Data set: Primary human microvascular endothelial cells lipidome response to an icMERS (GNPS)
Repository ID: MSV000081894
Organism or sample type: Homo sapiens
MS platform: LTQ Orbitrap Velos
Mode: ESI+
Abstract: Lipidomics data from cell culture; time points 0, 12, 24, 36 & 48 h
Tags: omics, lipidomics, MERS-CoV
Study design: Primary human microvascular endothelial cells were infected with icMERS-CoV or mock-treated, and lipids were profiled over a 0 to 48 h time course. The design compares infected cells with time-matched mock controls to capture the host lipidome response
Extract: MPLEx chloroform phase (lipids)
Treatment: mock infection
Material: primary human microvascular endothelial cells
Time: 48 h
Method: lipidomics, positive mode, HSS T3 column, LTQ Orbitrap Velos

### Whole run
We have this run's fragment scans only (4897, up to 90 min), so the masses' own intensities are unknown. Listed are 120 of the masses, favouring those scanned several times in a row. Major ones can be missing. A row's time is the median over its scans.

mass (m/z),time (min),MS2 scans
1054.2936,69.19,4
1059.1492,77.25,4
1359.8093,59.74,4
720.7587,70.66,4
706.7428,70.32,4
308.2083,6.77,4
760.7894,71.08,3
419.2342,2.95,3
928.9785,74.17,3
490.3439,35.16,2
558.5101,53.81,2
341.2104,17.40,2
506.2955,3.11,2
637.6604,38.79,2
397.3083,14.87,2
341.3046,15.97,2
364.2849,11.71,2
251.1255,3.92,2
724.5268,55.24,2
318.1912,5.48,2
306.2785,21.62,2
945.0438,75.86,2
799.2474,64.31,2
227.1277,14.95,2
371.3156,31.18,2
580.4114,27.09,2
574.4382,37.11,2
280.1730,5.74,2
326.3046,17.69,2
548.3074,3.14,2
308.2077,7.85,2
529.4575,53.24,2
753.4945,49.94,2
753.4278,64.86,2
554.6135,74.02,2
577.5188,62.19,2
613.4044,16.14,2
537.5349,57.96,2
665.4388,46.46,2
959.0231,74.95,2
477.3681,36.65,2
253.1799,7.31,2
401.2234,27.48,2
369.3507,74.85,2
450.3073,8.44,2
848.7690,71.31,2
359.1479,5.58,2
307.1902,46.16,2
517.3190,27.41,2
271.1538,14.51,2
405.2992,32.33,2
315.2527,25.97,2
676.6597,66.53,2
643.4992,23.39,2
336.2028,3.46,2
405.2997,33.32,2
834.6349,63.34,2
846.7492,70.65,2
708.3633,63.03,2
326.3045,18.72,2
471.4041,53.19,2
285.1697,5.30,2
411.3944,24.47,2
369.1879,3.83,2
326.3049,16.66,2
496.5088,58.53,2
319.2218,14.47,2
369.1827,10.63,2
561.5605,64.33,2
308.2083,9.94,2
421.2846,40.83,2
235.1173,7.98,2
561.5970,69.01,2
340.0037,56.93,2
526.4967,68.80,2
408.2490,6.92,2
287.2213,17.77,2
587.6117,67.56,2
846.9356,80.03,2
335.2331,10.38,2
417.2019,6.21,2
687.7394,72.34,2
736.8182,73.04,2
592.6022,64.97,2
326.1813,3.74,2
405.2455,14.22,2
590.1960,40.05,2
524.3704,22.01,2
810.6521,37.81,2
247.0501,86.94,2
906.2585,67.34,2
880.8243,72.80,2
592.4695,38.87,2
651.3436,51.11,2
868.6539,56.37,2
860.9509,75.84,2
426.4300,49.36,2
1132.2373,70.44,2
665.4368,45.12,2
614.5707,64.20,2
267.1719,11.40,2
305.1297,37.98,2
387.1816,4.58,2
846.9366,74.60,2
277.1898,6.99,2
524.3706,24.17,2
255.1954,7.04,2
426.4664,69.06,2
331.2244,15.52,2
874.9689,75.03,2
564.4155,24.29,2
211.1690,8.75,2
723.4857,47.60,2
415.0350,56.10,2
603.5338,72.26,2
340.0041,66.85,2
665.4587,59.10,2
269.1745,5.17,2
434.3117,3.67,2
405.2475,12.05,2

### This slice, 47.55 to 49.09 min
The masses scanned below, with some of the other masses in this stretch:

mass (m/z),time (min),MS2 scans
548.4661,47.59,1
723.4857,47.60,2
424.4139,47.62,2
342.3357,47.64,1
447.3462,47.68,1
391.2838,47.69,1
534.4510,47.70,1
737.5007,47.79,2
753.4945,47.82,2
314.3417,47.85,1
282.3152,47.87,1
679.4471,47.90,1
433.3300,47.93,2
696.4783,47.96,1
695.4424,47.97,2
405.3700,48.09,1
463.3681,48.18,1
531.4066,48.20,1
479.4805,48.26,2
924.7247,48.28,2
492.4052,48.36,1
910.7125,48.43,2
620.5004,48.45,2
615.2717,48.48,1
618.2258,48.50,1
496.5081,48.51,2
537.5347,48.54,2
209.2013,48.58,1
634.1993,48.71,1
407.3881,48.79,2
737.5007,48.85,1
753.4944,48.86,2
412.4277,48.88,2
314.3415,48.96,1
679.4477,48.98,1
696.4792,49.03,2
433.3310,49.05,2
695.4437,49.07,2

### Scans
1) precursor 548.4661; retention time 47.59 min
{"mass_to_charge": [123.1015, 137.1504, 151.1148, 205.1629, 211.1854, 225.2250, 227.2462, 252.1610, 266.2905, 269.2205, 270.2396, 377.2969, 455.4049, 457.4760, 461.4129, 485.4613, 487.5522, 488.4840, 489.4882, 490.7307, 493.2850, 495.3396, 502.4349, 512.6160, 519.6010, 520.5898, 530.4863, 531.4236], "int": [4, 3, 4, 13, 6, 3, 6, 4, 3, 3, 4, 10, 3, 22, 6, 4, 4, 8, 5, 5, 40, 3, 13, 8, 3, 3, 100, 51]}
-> Ion formula probably C34H62NO4+. A better scan would help confirm this. Much of the strong signal is not assigned to this ion.

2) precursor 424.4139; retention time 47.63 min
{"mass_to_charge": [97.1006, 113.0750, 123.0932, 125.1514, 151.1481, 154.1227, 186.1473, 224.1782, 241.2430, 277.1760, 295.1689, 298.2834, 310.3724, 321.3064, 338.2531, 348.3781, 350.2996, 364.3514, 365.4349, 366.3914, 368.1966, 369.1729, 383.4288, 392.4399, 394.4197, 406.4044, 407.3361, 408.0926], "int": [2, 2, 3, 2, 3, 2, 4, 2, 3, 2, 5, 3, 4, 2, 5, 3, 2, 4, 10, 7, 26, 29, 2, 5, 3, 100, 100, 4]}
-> Ion formula probably C27H54NO2+. Much of the strong signal is not assigned to this ion.

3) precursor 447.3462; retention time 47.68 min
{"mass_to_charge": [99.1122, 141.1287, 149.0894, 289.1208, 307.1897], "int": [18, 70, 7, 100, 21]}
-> Ion formula probably C28H47O4+. Much of the strong signal is not assigned to this ion.

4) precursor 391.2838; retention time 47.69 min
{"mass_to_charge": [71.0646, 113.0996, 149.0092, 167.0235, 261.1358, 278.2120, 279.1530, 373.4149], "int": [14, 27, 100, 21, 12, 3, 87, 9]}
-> Ion formula probably C24H39O4+. A better scan would help confirm this. Much of the strong signal is not assigned to this ion.

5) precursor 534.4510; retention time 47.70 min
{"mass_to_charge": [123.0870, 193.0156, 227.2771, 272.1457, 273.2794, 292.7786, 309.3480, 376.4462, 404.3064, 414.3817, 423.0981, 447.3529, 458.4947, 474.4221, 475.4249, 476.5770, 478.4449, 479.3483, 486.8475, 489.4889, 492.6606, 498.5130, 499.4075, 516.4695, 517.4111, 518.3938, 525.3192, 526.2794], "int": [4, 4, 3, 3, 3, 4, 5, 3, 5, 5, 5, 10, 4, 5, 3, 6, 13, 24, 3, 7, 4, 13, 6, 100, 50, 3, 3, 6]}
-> Ion formula probably C33H60NO4+. A better scan would help confirm this. Much of the strong signal is not assigned to this ion.

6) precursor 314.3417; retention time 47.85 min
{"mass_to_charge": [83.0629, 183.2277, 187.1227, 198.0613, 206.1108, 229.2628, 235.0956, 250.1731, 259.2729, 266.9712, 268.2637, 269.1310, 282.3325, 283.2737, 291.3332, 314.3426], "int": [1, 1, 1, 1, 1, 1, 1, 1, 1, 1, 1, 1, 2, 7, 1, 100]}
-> Ion formula probably C20H44NO+. A better scan would help confirm this.

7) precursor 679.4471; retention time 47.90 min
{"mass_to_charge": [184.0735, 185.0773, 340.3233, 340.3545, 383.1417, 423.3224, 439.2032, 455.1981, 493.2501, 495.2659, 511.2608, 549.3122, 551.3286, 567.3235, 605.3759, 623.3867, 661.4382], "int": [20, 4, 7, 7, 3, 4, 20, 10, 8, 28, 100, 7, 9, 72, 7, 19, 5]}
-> Ion formula probably C42H64O5P+.
Structure candidates for C42H63O5P [M+H]+, most likely first: CC(C)(C)c1ccc(OP(=O)(Oc2ccc(C(C)(C)C)cc2C(C)(C)C)Oc2ccc(C(C)(C)CO)cc2C(C)(C)C)c(C(C)(C)C)c1 (in silico), p=14% | not listed, p=86%
Fragment ions: 439.2032 = C26H32O4P+ | 455.1981 = C26H32O5P+ | 493.2501 = C30H38O4P+ | 495.2659 = C30H40O4P+ | 511.2608 = C30H40O5P+ | 549.3122 = C34H46O4P+ | 551.3286 = C34H48O4P+ | 567.3235 = C34H48O5P+ | 605.3759 = C38H54O4P+ loss of C4H10O | 623.3867 = C38H56O5P+ loss of C4H8 | 661.4382 = C42H62O4P+ loss of H2O

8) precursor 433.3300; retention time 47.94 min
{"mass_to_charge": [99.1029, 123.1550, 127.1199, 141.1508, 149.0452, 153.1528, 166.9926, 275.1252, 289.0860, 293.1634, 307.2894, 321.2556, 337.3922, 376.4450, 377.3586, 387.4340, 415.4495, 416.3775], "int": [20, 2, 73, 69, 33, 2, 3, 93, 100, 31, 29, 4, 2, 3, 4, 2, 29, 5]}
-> Ion formula probably C27H45O4+. A better scan would help confirm this. Much of the strong signal is not assigned to this ion.

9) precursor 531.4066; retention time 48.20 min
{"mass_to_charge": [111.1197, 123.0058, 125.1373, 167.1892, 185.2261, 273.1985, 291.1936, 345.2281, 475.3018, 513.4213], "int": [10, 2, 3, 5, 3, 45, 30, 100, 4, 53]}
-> Ion formula probably C30H59O5S+. A better scan would help confirm this. Much of the strong signal is not assigned to this ion.

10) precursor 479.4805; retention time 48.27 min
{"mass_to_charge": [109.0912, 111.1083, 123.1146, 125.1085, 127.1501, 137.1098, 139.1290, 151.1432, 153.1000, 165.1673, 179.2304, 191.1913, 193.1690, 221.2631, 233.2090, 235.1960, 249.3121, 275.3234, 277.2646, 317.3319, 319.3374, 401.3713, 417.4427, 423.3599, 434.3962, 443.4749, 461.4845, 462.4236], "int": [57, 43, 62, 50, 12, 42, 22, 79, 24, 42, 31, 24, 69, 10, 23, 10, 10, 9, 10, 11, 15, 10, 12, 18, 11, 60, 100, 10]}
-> Ion formula probably C32H63O2+. A better scan would help confirm this. Much of the strong signal is not assigned to this ion.

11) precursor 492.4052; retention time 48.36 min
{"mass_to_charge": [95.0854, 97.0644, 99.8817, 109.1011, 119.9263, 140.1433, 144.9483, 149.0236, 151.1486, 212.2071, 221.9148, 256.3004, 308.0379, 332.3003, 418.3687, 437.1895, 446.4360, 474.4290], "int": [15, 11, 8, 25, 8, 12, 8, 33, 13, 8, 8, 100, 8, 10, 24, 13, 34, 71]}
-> Fragments with one fitting formula: 151.1486 C11H19+, 140.1433 C9H18N+, 109.1011 C8H13+, 95.0854 C7H11+.

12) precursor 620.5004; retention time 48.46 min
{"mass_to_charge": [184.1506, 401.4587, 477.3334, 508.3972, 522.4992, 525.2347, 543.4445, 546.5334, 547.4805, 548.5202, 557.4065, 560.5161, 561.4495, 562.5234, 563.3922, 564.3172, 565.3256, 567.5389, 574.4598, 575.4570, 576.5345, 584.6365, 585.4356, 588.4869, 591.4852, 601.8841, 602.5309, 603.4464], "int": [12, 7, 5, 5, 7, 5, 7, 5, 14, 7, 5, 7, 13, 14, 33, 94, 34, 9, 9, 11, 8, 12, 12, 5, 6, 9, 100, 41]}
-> The ion is C34H71NO6P+. A better scan would help confirm this. Much of the strong signal is not assigned to this ion.

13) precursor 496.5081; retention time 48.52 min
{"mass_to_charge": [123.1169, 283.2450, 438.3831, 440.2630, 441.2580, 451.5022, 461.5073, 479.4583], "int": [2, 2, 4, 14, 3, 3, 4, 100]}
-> Ion formula probably C32H66NO2+. A better scan would help confirm this. Much of the strong signal is not assigned to this ion.

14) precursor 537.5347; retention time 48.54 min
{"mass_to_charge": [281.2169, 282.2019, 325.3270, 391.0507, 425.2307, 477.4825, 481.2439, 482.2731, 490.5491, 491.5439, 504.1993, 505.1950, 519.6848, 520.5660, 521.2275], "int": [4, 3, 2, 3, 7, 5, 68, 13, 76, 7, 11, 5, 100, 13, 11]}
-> Ion formula probably C34H69N2O2+. A better scan would help confirm this. Much of the strong signal is not assigned to this ion.

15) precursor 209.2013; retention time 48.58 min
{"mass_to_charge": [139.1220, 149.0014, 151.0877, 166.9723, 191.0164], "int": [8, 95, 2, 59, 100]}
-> The ion is C13H25N2+. A better scan would help confirm this. Much of the strong signal is not assigned to this ion.

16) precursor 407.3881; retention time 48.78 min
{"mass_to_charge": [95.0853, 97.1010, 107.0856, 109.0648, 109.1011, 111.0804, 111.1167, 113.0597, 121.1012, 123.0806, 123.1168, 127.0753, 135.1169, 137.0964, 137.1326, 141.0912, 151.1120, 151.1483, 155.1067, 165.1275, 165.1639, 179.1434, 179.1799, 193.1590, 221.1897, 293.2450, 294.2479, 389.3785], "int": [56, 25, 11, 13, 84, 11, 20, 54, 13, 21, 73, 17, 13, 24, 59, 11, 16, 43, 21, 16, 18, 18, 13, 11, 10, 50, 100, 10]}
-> Ion C27H51O2+, likely [M+H]+ of C27H50O2; structure open.
Structure candidates for C27H50O2 [M+H]+, most likely first: CCCCCCCCCCCCCCCCCCCCCCC1=CC(C)OC1=O (in silico), p=7% | not listed, p=93%
Fragment ions: 95.0853 = C7H11+ | 97.1010 = C7H13+ | 107.0856 = C8H11+ | 109.0648 = C7H9O+ | 109.1011 = C8H13+ | 111.0804 = C7H11O+ | 111.1167 = C8H15+ | 113.0597 = C6H9O2+ | 121.1012 = C9H13+ | 123.0806 = C8H11O+ | 123.1168 = C9H15+ | 127.0753 = C7H11O2+ | 135.1169 = C10H15+ | 137.0964 = C9H13O+ | 137.1326 = C10H17+ | 141.0912 = C8H13O2+ | 151.1120 = C10H15O+ | 151.1483 = C11H19+ | 155.1067 = C9H15O2+ | 165.1275 = C11H17O+ | 165.1639 = C12H21+ | 179.1434 = C12H19O+ | 179.1799 = C13H23+ | 193.1590 = C13H21O+ | 221.1897 = C15H25O+ | 389.3785 = C27H49O+ loss of H2O

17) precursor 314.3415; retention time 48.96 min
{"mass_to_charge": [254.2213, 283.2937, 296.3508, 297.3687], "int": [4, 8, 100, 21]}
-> Ion formula probably C20H44NO+.

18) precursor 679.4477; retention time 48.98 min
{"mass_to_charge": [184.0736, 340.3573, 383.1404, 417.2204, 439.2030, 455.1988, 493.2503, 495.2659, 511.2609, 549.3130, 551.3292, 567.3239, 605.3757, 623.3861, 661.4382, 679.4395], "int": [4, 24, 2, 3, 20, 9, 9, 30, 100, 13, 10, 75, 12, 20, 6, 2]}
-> Ion formula probably C42H64O5P+.
Structure candidates for C42H63O5P [M+H]+, most likely first: CC(C)(C)c1ccc(OP(=O)(Oc2ccc(C(C)(C)C)cc2C(C)(C)C)Oc2ccc(C(C)(C)CO)cc2C(C)(C)C)c(C(C)(C)C)c1 (in silico), p=14% | not listed, p=86%
Fragment ions: 439.2030 = C26H32O4P+ | 455.1988 = C26H32O5P+ | 493.2503 = C30H38O4P+ | 495.2659 = C30H40O4P+ | 511.2609 = C30H40O5P+ | 549.3130 = C34H46O4P+ | 551.3292 = C34H48O4P+ | 567.3239 = C34H48O5P+ | 605.3757 = C38H54O4P+ loss of C4H10O | 623.3861 = C38H56O5P+ loss of C4H8 | 661.4382 = C42H62O4P+ loss of H2O

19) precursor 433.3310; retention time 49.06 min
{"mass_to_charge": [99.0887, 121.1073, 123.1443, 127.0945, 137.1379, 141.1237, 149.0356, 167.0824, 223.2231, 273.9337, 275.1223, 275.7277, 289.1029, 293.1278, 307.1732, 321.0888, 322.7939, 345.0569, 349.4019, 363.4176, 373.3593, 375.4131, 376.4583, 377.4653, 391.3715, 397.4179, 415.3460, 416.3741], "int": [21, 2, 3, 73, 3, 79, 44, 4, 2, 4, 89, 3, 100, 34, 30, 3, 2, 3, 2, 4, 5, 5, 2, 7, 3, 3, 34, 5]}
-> Ion formula probably C27H45O4+. A better scan would help confirm this. Much of the strong signal is not assigned to this ion.

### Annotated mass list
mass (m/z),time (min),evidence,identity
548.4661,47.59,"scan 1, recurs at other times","tentatively C34H62NO4+ (the spectrum may be mixed) (perhaps background, or a peak's tail)"
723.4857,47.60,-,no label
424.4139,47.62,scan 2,tentatively C27H54NO2+ (the spectrum may be mixed)
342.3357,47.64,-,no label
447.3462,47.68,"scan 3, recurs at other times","tentatively C28H47O4+ (the spectrum may be mixed) (perhaps background, or a peak's tail)"
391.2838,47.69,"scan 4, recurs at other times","tentatively C24H39O4+ (the spectrum may be mixed) (perhaps background, or a peak's tail)"
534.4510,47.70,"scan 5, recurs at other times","tentatively C33H60NO4+ (the spectrum may be mixed) (perhaps background, or a peak's tail)"
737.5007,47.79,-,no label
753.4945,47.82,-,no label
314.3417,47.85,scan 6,tentatively C20H44NO+
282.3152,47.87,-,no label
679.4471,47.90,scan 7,tentatively C42H64O5P+
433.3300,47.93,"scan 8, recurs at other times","tentatively C27H45O4+ (the spectrum may be mixed) (perhaps background, or a peak's tail)"
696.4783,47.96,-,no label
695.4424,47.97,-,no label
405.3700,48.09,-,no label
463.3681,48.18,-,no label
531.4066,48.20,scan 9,tentatively C30H59O5S+ (the spectrum may be mixed)
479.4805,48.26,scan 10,tentatively C32H63O2+ (the spectrum may be mixed)
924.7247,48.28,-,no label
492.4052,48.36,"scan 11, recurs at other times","no label (perhaps background, or a peak's tail)"
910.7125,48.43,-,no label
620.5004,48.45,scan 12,probably C34H71NO6P+ (the spectrum may be mixed)
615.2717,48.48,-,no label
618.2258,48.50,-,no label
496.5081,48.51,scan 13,tentatively C32H66NO2+ (the spectrum may be mixed)
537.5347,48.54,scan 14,tentatively C34H69N2O2+ (the spectrum may be mixed)
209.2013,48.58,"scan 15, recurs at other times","probably C13H25N2+ (the spectrum may be mixed) (perhaps background, or a peak's tail)"
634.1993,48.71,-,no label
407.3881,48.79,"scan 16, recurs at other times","probably C27H50O2 [M+H]+ (perhaps background, or a peak's tail)"
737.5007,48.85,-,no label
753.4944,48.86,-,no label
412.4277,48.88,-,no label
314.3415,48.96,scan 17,tentatively C20H44NO+
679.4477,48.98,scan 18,tentatively C42H64O5P+
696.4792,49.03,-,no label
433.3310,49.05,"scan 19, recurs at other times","tentatively C27H45O4+ (the spectrum may be mixed) (perhaps background, or a peak's tail)"
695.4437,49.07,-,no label